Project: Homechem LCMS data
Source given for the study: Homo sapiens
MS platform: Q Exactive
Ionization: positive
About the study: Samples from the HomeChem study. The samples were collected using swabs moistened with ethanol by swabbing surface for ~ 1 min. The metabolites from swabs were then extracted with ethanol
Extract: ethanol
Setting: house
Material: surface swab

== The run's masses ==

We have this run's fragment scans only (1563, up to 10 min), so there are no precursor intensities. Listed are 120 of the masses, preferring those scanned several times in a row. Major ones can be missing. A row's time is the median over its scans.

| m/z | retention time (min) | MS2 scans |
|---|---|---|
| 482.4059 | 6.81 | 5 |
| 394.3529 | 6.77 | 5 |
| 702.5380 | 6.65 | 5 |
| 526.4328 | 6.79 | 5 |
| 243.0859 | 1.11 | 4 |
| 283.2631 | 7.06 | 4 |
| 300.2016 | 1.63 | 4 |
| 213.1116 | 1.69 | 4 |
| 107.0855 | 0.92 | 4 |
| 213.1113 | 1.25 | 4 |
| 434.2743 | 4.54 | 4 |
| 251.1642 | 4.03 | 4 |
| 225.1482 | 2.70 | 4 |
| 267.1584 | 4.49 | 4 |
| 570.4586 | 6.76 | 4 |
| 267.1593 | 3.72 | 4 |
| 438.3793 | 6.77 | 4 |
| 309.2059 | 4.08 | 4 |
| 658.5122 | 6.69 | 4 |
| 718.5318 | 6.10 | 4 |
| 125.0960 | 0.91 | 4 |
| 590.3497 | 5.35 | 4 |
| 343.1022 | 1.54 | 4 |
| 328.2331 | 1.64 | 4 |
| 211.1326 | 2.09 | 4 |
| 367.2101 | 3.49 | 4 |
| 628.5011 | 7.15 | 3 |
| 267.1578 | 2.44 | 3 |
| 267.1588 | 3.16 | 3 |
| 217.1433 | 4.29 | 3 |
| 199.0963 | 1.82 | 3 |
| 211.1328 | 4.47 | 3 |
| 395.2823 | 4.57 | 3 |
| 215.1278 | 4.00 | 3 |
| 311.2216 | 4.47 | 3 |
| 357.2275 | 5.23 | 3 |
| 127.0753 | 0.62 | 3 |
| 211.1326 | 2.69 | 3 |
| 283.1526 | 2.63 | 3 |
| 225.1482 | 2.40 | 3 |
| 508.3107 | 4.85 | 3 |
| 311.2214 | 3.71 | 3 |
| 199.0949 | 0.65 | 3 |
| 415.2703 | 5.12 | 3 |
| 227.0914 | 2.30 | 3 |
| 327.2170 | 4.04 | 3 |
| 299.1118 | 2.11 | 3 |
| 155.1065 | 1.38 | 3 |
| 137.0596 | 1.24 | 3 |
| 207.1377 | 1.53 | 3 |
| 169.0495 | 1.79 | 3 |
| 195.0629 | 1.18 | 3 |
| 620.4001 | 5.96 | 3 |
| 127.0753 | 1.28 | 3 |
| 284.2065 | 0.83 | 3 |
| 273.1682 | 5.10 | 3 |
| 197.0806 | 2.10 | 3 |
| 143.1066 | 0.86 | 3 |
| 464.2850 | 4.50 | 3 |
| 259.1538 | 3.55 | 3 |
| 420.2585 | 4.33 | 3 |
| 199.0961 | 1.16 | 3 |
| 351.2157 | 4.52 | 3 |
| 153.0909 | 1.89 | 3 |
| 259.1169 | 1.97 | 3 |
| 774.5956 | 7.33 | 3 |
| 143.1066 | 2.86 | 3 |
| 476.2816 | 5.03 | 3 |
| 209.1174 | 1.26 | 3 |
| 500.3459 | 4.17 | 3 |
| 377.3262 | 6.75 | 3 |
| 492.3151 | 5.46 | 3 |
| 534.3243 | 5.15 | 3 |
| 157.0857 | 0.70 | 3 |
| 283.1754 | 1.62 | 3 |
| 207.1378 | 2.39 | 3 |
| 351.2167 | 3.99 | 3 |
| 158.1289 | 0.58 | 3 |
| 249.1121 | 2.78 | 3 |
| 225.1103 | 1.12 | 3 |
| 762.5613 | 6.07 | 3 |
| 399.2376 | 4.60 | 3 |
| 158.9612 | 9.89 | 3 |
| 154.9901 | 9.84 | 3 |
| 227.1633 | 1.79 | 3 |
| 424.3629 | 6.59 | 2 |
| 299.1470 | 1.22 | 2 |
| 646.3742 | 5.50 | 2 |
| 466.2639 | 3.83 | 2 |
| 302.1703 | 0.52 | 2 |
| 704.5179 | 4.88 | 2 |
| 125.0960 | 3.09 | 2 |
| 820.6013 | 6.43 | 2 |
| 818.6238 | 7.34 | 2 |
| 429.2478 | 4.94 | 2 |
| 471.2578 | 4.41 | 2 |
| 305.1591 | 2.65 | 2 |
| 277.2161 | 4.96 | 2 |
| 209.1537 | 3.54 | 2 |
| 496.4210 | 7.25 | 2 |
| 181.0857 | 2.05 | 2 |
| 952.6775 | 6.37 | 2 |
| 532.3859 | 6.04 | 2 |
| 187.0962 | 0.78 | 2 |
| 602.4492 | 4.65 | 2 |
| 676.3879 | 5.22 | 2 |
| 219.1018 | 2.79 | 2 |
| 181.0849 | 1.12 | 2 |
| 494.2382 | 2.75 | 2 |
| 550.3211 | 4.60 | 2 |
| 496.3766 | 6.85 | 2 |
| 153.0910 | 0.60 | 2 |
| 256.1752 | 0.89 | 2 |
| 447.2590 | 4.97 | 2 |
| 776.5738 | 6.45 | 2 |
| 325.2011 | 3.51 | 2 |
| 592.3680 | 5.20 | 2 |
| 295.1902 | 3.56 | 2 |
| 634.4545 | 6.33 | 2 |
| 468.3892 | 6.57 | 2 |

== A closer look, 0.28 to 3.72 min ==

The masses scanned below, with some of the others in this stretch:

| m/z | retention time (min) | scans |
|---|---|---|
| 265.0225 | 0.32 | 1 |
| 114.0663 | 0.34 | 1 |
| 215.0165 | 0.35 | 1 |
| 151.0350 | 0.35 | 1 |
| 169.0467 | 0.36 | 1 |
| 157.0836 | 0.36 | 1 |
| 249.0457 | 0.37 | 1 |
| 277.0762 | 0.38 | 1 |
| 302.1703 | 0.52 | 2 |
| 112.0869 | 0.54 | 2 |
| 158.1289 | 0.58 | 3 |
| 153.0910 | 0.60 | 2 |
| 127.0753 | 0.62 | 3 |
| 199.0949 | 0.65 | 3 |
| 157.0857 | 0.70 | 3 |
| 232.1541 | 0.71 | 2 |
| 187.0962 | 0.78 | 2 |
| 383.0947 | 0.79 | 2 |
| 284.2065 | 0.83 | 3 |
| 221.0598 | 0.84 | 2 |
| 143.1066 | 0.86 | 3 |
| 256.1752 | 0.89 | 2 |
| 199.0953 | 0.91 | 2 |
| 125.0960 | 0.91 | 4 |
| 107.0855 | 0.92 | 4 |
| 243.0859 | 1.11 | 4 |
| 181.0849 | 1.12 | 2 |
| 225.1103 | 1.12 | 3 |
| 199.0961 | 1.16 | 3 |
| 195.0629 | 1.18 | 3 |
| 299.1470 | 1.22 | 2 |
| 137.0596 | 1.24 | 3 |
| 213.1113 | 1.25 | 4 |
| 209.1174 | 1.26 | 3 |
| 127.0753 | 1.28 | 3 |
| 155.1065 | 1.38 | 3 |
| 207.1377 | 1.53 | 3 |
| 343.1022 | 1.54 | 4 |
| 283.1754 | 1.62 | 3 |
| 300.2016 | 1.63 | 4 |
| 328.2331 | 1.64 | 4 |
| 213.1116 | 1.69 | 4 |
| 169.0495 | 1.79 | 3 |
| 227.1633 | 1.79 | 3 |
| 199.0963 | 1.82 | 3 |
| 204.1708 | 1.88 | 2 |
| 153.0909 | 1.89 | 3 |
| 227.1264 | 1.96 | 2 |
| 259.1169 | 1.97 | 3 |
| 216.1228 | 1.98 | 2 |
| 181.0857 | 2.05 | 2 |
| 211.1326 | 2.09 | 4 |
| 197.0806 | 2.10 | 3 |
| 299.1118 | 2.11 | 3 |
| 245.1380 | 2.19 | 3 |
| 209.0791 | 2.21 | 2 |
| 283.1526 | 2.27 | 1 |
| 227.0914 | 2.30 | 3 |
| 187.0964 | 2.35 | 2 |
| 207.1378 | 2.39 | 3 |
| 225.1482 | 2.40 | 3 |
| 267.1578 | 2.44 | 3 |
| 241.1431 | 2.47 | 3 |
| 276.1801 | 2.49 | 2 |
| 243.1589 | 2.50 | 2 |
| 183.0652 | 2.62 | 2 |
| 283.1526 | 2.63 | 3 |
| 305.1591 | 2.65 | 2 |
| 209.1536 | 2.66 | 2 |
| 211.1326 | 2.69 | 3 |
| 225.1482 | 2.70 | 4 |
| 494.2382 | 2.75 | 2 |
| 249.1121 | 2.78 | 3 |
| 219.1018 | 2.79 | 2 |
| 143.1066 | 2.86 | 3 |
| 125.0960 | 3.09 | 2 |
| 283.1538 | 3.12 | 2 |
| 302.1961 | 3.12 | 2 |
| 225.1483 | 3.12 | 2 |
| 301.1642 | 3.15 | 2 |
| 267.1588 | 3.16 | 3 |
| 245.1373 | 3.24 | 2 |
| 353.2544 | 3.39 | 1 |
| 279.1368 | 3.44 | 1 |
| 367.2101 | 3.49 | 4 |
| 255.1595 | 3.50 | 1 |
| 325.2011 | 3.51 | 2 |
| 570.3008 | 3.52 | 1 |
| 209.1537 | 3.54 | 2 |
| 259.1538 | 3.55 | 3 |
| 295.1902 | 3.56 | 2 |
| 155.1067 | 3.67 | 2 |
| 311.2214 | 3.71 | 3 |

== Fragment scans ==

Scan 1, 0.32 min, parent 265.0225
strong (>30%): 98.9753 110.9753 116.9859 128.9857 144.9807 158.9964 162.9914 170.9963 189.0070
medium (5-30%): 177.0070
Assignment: Probably not a sample metabolite as such: calcium adduct ion, CaC7H13O8+.

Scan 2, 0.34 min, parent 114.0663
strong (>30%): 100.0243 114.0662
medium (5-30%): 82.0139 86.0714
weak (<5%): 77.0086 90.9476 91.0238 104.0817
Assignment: Ion formula probably C4H8N3O+.

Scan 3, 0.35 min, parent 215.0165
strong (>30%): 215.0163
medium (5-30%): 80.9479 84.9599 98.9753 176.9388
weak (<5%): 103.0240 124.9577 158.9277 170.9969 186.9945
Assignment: Ion formula probably C6H8NaO7+. A better scan would help confirm this.

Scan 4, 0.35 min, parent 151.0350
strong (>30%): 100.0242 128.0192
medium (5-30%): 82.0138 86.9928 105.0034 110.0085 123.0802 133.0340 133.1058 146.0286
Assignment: Probably not a sample metabolite as such: magnesium adduct ion, MgC5H7N2O2+.

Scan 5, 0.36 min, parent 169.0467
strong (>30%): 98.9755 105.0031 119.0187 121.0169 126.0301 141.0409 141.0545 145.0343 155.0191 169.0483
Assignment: The ion is C6H10NaO4+. A better scan would help confirm this.

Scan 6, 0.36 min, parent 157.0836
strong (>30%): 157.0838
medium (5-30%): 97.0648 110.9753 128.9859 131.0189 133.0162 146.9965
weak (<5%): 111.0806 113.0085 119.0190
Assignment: No confident match or formula.

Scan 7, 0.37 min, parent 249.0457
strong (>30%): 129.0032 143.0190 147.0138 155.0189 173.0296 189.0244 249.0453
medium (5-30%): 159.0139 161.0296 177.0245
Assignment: Losses from the precursor: C2H4O2 to 189.0244.

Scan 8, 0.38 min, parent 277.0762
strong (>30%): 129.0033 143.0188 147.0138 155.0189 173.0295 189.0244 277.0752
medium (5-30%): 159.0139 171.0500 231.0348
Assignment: Losses from the precursor: C2H6O to 231.0348.

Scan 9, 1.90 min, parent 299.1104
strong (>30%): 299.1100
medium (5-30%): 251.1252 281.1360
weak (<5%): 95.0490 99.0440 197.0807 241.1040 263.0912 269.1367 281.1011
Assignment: Losses from the precursor: H2O to 281.1011. Fragments with one fitting formula: 99.0440 C5H7O2+, 95.0490 C6H7O+.

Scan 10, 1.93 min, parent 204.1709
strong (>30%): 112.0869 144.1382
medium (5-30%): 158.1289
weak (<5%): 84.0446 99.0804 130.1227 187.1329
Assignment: Ion formula probably C9H22N3O2+.
Chance of each structure for C9H21N3O2 [M+H]+: 2-(4,4-diethoxybutyl)guanidine, CCOC(CCCN=C(N)N)OCC (0.42); none of these (0.58)
Peaks: 158.1289 C7H16N3O+ loss of C2H6O; 144.1382 C8H18NO+ loss of CH4N2O; 112.0869 C5H10N3+; 99.0804 C6H11O+ loss of C3H11N3O

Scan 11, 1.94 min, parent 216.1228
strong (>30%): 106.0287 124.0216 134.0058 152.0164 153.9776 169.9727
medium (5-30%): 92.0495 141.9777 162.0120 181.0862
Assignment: Ion formula probably C10H18NO4+.

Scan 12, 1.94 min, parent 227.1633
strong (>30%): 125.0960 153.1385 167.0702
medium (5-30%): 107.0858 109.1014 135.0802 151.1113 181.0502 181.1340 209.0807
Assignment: The ion is C13H23O3+. A better scan would help confirm this.

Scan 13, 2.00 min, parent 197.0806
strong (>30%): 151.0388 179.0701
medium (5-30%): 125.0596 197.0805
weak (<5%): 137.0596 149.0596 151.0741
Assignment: Tentatively beta-Hydroxypropiovanillone, COc1cc(C(=O)CCO)ccc1O (C10H12O4, [M+H]+). Class: Organooxygen compounds.
Chance of each structure for C10H12O4 [M+H]+: beta-Hydroxypropiovanillone, COc1cc(C(=O)CCO)ccc1O (0.59); 3-hydroxy-1-(3-hydroxy-4-methoxyphenyl)propan-1-one, COc1ccc(C(=O)CCO)cc1O (0.03); none of these (0.38)
Peaks: 197.0805 C10H13O4+ precursor; 179.0701 C10H11O3+ loss of H2O; 151.0388 C8H7O3+ loss of C2H6O; 125.0596 C7H9O2+ loss of C3H4O2

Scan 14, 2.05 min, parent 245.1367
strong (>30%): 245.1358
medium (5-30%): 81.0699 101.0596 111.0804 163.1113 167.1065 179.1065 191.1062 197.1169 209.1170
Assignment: Losses from the precursor: 3 H2O to 191.1062. Fragments with one fitting formula: 111.0804 C7H11O+, 101.0596 C5H9O2+, 81.0699 C6H9+.

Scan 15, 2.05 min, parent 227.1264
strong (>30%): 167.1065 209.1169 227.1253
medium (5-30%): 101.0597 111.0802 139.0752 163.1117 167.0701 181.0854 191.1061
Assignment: Losses from the precursor: H2O to 209.1169, 2 H2O to 191.1061, C2H6O to 181.0854, C2H4O2 to 167.1065. Fragments with one fitting formula: 163.1117 C11H15O+, 111.0802 C7H11O+, 101.0597 C5H9O2+.

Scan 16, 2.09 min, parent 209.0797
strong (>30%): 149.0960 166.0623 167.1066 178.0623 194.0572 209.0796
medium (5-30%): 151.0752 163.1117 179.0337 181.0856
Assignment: Ion formula probably C11H13O4+. A better scan would help confirm this.
Peaks: 209.0796 C11H13O4+ precursor; 194.0572 C10H10O4+•; 181.0856 C10H13O3+ loss of CO; 179.0337 C9H7O4+ loss of C2H6; 178.0623 C10H10O3+•; 166.0623 C9H10O3+•; 151.0752 C9H11O2+ loss of C2H2O2

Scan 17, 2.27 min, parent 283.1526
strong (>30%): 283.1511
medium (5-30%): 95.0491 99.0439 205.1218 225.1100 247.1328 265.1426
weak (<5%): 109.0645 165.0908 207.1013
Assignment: Ion formula probably C13H24NaO5+. A better scan would help confirm this.
Peaks: 283.1511 C13H24NaO5+ precursor; 225.1100 C10H18NaO4+ loss of C3H6O; 205.1218 C13H17O2+; 165.0908 C10H13O2+; 109.0645 C7H9O+; 99.0439 C5H7O2+ loss of C8H17NaO3; 95.0491 C6H7O+

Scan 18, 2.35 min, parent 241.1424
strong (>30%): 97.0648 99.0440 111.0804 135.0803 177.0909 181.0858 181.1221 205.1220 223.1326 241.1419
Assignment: The ion is C13H21O4+. A better scan would help confirm this.
Peaks: 241.1419 C13H21O4+ precursor; 223.1326 C13H19O3+ loss of H2O; 205.1220 C13H17O2+ loss of 2 H2O; 181.1221 C11H17O2+ loss of C2H4O2; 181.0858 C10H13O3+ loss of C3H8O; 177.0909 C11H13O2+; 111.0804 C7H11O+ loss of C6H10O3; 99.0440 C5H7O2+ loss of C8H14O2; 97.0648 C6H9O+ loss of C7H12O3

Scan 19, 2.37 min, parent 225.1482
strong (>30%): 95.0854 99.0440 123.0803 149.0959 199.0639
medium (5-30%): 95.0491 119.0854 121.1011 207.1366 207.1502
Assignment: Ion C13H21O3+, likely [M+H]+ of C13H20O3; structure open.
Peaks: 149.0959 C10H13O+ loss of C3H8O2; 123.0803 C8H11O+ loss of C5H10O2; 121.1011 C9H13+ loss of C4H8O3; 119.0854 C9H11+ loss of C4H10O3; 99.0440 C5H7O2+ loss of C8H14O; 95.0854 C7H11+ loss of C6H10O3; 95.0491 C6H7O+ loss of C7H14O2

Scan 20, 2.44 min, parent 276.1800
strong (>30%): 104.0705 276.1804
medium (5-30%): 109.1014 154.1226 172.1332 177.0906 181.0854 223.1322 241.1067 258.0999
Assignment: Ion formula probably C13H26NO5+.
Peaks: 276.1804 C13H26NO5+ precursor; 223.1322 C13H19O3+ loss of 2 H2O + NH3; 181.0854 C10H13O3+; 177.0906 C11H13O2+; 172.1332 C9H18NO2+ loss of C4H8O3; 154.1226 C9H16NO+ loss of C4H10O4; 109.1014 C8H13+ loss of C5H13NO5; 104.0705 C4H10NO2+ loss of C9H16O3

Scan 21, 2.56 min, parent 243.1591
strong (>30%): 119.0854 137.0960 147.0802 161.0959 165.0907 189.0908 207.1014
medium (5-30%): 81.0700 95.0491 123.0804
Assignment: Ion C13H23O4+, likely [M+H]+ of C13H22O4; structure open.
Peaks: 165.0907 C10H13O2+; 161.0959 C11H13O+; 147.0802 C10H11O+; 137.0960 C9H13O+ loss of C4H10O3; 123.0804 C8H11O+ loss of C5H12O3; 119.0854 C9H11+; 95.0491 C6H7O+ loss of C7H16O3; 81.0700 C6H9+ loss of C7H14O4

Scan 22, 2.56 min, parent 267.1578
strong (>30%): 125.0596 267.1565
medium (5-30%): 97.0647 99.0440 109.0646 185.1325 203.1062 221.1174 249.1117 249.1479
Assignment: The ion is C13H24NaO4+. A better scan would help confirm this.
Chance of each structure for C13H24O4 [M+Na]+: 6-(1-hydroxybutyl)-2,2,6-trimethyloxane-3-carboxylic acid, CCCC(O)C1(C)CCC(C(=O)O)C(C)(C)O1 (0.23); CC(C)C(O)C1(C)CCC(C(=O)O)C(C)(C)O1 (0.08); COC(=O)C1CCC(C)(C(C)(C)O)OC1(C)C (0.03); none of these (0.66)
Peaks: 267.1565 C13H24NaO4+ precursor; 125.0596 C7H9O2+; 109.0646 C7H9O+; 99.0440 C5H7O2+ loss of C8H17NaO2; 97.0647 C6H9O+ loss of C7H15NaO3

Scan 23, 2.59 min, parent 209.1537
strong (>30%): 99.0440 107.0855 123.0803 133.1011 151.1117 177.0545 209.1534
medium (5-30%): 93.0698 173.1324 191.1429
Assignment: Ion C13H21O2+, likely [M+H]+ of C13H20O2; structure open.
Peaks: 209.1534 C13H21O2+ precursor; 191.1429 C13H19O+ loss of H2O; 173.1324 C13H17+ loss of 2 H2O; 151.1117 C10H15O+ loss of C3H6O; 133.1011 C10H13+ loss of C3H8O2; 123.0803 C8H11O+ loss of C5H10O; 107.0855 C8H11+ loss of C5H10O2; 99.0440 C5H7O2+ loss of C8H14; 93.0698 C7H9+ loss of C6H12O2

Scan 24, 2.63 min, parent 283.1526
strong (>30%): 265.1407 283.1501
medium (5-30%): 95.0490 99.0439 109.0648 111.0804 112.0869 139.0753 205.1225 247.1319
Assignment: Losses from the precursor: 2 H2O to 247.1319. Fragments with one fitting formula: 112.0869 C5H10N3+, 111.0804 C7H11O+, 109.0648 C7H9O+, 99.0439 C5H7O2+, 95.0490 C6H7O+.

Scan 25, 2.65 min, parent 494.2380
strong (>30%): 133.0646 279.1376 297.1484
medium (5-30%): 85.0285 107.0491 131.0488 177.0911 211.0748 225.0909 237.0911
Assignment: Ion C25H36NO9+, likely [M+NH4]+ of C25H32O9; structure open. Class: Lignan glycosides.
Chance of each structure for C25H32O9 [M+NH4]+: OCC1OC(Oc2ccc3cc2Oc2ccc(cc2)CCC(O)CC(O)CC3)C(O)C(O)C1O (in silico) (0.10); none of these (0.90)
Peaks: 297.1484 C19H21O3+ loss of C6H15NO6; 237.0911 C16H13O2+; 225.0909 C15H13O2+; 211.0748 C14H11O2+; 177.0911 C11H13O2+; 133.0646 C9H9O+; 131.0488 C9H7O+; 107.0491 C7H7O+; 85.0285 C4H5O2+

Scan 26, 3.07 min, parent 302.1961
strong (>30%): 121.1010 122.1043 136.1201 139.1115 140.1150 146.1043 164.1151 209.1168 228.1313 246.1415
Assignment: Ion formula probably C15H28NO5+. Much of the strong signal is not assigned to this ion.

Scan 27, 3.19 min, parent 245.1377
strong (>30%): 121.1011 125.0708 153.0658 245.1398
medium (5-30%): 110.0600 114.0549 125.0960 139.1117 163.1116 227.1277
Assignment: Ion formula probably C12H21O5+.

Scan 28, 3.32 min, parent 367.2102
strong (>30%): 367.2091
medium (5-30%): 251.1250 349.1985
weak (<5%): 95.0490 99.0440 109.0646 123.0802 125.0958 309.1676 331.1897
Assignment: Probably not a sample metabolite as such: magnesium adduct ion, MgC16H36O5Cl+.

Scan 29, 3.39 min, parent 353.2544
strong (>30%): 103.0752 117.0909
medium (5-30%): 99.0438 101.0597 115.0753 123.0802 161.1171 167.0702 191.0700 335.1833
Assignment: Ion C17H37O7+, likely [M+H]+ of C17H36O7; structure open. Class: Organooxygen compounds.
Chance of each structure for C17H36O7 [M+H]+: CC(O)COC(C)COC(C)COC(C)COC(C)COCCO (in silico) (0.06); CC(CO)OCC(C)OCC(C)OCC(C)OCC(C)OCCO (in silico) (0.06); none of these (0.88)
Peaks: 167.0702 C9H11O3+; 161.1171 C8H17O3+ loss of C9H20O4; 123.0802 C8H11O+; 117.0909 C6H13O2+; 115.0753 C6H11O2+; 103.0752 C5H11O2+; 101.0597 C5H9O2+; 99.0438 C5H7O2+

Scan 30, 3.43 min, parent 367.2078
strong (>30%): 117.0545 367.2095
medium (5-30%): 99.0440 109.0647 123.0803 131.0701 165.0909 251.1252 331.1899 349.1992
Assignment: Ion C18H32NaO6+, likely [M+Na]+ of C18H32O6; structure open. A better scan would help confirm this.
Chance of each structure for C18H32O6 [M+Na]+: delta14-9-PhytoF, CCC(O)C=CC(O)C1CC(O)C(CCCCCCCC(=O)O)O1 (0.05); delta10-13-PhytoF, CCC1OC(C(O)C=CC(O)CCCCCCCC(=O)O)CC1O (0.04); none of these (0.91)
Peaks: 367.2095 C18H32NaO6+ precursor; 349.1992 C18H30NaO5+ loss of H2O; 251.1252 C12H20NaO4+ loss of C6H12O2; 165.0909 C10H13O2+; 131.0701 C6H11O3+; 123.0803 C8H11O+; 117.0545 C5H9O3+; 109.0647 C7H9O+; 99.0440 C5H7O2+

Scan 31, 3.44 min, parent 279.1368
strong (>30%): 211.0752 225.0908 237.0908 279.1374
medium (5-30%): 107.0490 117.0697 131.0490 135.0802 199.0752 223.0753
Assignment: Ion C19H19O2+, likely [M+H]+ of C19H18O2; structure open.
Chance of each structure: Oc1ccc2cc1Oc1ccc(cc1)CCC=CC=CC2 as [M+H]+ (0.26); Oc1ccc2cc1Oc1ccc(cc1)CCC=CC(O)CC2 as [M+H-H2O]+ (0.04); none of these (0.70)
Peaks: 279.1374 C19H19O2+ precursor; 237.0908 C16H13O2+ loss of C3H6; 225.0908 C15H13O2+ loss of C4H6; 223.0753 C15H11O2+ loss of C4H8; 211.0752 C14H11O2+ loss of C5H8; 199.0752 C13H11O2+ loss of C6H8; 131.0490 C9H7O+ loss of C10H12O; 117.0697 C9H9+ loss of C10H10O2; 107.0490 C7H7O+ loss of C12H12O

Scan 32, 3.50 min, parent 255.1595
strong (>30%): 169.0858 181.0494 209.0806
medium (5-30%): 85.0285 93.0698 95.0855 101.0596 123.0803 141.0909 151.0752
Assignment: Ion C14H23O4+, likely [M+H]+ of C14H22O4; structure open. Much of the strong signal is not assigned to this ion.

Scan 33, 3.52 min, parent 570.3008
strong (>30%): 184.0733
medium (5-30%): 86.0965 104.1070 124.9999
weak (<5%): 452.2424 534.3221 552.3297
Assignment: Fragments with one fitting formula: 104.1070 C5H14NO+, 86.0965 C5H12N+. Commonly read as 104.1070 (choline), though other structures fit. Ranked ion formulas (unconfirmed): C25H49NO11P+ 0.08.

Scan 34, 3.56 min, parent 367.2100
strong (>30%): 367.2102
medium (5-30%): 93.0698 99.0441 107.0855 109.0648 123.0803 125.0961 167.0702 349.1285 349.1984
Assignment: Ion formula probably C20H31O6+. A better scan would help confirm this.
Peaks: 367.2102 C20H31O6+ precursor; 167.0702 C9H11O3+; 123.0803 C8H11O+; 109.0648 C7H9O+; 107.0855 C8H11+; 99.0441 C5H7O2+; 93.0698 C7H9+

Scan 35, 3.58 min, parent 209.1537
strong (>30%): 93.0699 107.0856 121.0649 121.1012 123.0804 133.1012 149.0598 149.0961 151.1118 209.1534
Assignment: Ion C13H21O2+, likely [M+H]+ of C13H20O2; structure open.
Chance of each structure for C13H20O2 [M+H]+: CC(=O)C=CC12OC1(C)CCCC2(C)C (0.16); CC1=C(C=CC(C)O)C(C)(C)CC(=O)C1 (0.10); CC1CC=C2C(C)(C)CC(=O)CC2(C)O1 (0.03); none of these (0.71)
Peaks: 209.1534 C13H21O2+ precursor; 151.1118 C10H15O+ loss of C3H6O; 149.0961 C10H13O+ loss of C3H8O; 133.1012 C10H13+ loss of C3H8O2; 123.0804 C8H11O+ loss of C5H10O; 121.1012 C9H13+ loss of C4H8O2; 121.0649 C8H9O+ loss of C5H12O; 107.0856 C8H11+ loss of C5H10O2; 93.0699 C7H9+ loss of C6H12O2

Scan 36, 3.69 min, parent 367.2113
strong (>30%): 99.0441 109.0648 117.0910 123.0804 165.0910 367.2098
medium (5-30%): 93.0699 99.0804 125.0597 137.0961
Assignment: The ion is C20H31O6+. A better scan would help confirm this.
Peaks: 367.2098 C20H31O6+ precursor; 165.0910 C10H13O2+; 137.0961 C9H13O+; 125.0597 C7H9O2+; 123.0804 C8H11O+; 117.0910 C6H13O2+; 109.0648 C7H9O+; 99.0804 C6H11O+; 99.0441 C5H7O2+; 93.0699 C7H9+

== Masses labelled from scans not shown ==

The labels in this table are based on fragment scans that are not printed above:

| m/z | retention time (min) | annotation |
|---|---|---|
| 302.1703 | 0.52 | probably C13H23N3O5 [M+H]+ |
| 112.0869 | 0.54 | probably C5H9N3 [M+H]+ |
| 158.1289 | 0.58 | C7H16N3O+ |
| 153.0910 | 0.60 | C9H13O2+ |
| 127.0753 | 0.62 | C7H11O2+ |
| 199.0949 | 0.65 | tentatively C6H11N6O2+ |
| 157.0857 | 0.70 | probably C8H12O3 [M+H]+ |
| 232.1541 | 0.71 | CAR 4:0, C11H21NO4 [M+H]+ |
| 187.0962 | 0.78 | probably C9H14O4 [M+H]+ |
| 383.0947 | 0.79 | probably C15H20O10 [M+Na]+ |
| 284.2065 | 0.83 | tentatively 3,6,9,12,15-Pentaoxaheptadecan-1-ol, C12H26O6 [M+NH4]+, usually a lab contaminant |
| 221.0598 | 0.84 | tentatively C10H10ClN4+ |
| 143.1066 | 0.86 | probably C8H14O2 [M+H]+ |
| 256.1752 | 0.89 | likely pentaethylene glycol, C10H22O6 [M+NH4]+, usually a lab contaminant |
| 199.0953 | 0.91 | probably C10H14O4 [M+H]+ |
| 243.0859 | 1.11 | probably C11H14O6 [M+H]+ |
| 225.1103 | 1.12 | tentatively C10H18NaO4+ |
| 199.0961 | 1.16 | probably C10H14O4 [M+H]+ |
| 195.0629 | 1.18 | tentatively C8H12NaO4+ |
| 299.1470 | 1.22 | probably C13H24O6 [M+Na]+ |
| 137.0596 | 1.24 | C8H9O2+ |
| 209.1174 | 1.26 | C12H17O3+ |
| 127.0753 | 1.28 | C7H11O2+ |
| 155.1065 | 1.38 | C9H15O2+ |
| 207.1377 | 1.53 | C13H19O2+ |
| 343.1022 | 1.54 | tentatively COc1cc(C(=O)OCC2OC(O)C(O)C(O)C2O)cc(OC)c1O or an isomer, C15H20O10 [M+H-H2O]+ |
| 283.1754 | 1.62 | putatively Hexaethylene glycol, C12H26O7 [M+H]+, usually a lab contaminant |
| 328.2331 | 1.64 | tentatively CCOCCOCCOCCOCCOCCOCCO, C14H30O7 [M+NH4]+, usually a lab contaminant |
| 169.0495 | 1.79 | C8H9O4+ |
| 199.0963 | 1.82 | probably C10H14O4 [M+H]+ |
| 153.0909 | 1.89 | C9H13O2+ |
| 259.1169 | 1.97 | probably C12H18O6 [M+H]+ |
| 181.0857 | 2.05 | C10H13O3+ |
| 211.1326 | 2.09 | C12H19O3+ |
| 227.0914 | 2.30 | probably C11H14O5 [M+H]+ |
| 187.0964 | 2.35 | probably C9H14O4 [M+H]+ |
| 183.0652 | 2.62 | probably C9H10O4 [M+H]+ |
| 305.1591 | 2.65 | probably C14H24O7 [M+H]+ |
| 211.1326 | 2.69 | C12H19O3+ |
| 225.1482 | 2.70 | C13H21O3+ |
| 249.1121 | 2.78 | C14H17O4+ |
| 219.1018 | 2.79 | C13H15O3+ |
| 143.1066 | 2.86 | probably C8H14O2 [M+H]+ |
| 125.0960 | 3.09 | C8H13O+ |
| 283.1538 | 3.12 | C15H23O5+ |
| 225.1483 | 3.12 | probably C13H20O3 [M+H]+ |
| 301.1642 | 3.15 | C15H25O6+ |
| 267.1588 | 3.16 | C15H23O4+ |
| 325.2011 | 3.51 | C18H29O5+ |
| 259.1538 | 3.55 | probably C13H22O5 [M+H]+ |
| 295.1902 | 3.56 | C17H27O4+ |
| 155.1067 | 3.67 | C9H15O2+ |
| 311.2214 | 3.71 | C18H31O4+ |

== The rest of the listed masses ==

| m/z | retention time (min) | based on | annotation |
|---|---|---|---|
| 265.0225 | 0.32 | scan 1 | probably a calcium adduct ion |
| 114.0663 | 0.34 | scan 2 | tentatively C4H8N3O+ |
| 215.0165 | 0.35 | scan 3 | tentatively C6H8NaO7+ |
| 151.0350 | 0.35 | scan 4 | probably a magnesium adduct ion |
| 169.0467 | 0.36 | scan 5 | probably C6H10NaO4+ |
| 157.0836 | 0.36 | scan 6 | unlabelled |
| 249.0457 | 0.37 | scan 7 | unlabelled |
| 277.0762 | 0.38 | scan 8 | unlabelled |
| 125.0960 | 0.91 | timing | probably [M+H-H2O]+ of the molecule that gives 143.1066 (C8H14O2) |
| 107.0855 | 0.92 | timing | probably [M+H-2H2O]+ of the molecule that gives 143.1066 (C8H14O2) |
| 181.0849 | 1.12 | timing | probably [M+H-H2O]+ of the molecule that gives 199.0961 (C10H14O4) |
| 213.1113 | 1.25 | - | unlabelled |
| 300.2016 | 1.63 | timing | probably [M+NH4]+ of the molecule that gives 283.1754 (putatively Hexaethylene glycol), usually a lab contaminant |
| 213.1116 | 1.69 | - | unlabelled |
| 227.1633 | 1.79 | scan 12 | probably C13H23O3+ |
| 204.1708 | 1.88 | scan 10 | tentatively C9H22N3O2+ |
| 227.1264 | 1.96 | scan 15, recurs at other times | unlabelled (perhaps background, or a peak's tail) |
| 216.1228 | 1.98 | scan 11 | tentatively C10H18NO4+ |
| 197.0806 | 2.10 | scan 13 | tentatively beta-Hydroxypropiovanillone, C10H12O4 [M+H]+ |
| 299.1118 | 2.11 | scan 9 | unlabelled |
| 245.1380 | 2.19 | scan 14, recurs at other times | unlabelled (perhaps background, or a peak's tail) |
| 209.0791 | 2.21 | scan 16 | tentatively C11H13O4+ |
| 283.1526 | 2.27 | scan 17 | tentatively C13H24NaO5+ |
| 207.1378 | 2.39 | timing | probably [M+H-H2O]+ of the molecule that gives 225.1482 (C13H20O3) |
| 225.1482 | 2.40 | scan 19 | probably C13H20O3 [M+H]+ |
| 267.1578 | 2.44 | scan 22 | probably C13H24NaO4+ |
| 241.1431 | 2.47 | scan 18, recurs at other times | probably C13H21O4+ (perhaps background, or a peak's tail) |
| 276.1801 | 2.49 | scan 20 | tentatively C13H26NO5+ |
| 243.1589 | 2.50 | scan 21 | probably C13H22O4 [M+H]+ |
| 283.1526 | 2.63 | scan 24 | unlabelled |
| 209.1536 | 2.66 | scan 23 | probably C13H20O2 [M+H]+ |
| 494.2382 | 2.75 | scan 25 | probably C25H32O9 [M+NH4]+ |
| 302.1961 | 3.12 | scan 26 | tentatively C15H28NO5+ (the spectrum may be mixed) |
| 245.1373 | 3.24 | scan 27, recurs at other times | tentatively C12H21O5+ (perhaps background, or a peak's tail) |
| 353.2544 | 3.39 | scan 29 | probably C17H36O7 [M+H]+ |
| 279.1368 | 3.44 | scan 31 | probably C19H18O2 [M+H]+ |
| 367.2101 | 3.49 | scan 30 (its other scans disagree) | probably C18H32O6 [M+Na]+ |
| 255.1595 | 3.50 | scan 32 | probably C14H22O4 [M+H]+ (the spectrum may be mixed) |
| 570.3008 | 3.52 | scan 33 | unlabelled |
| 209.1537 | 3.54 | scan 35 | probably C13H20O2 [M+H]+ |

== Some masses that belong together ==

- At 0.86 min, 3 masses probably come from one molecule, C8H14O2: 143.1066 [M+H]+, 125.0960 [M+H-H2O]+ and 107.0855 [M+H-2H2O]+.
- At 1.16 min, 2 masses probably come from one molecule, C10H14O4: 199.0961 [M+H]+ and 181.0849 [M+H-H2O]+.
- At 1.62 min, 2 masses probably come from one molecule, putatively Hexaethylene glycol (C12H26O7), usually a lab contaminant: 283.1754 [M+H]+ and 300.2016 [M+NH4]+.
- At 2.40 min, 2 masses probably come from one molecule, C13H20O3: 225.1482 [M+H]+ and 207.1378 [M+H-H2O]+.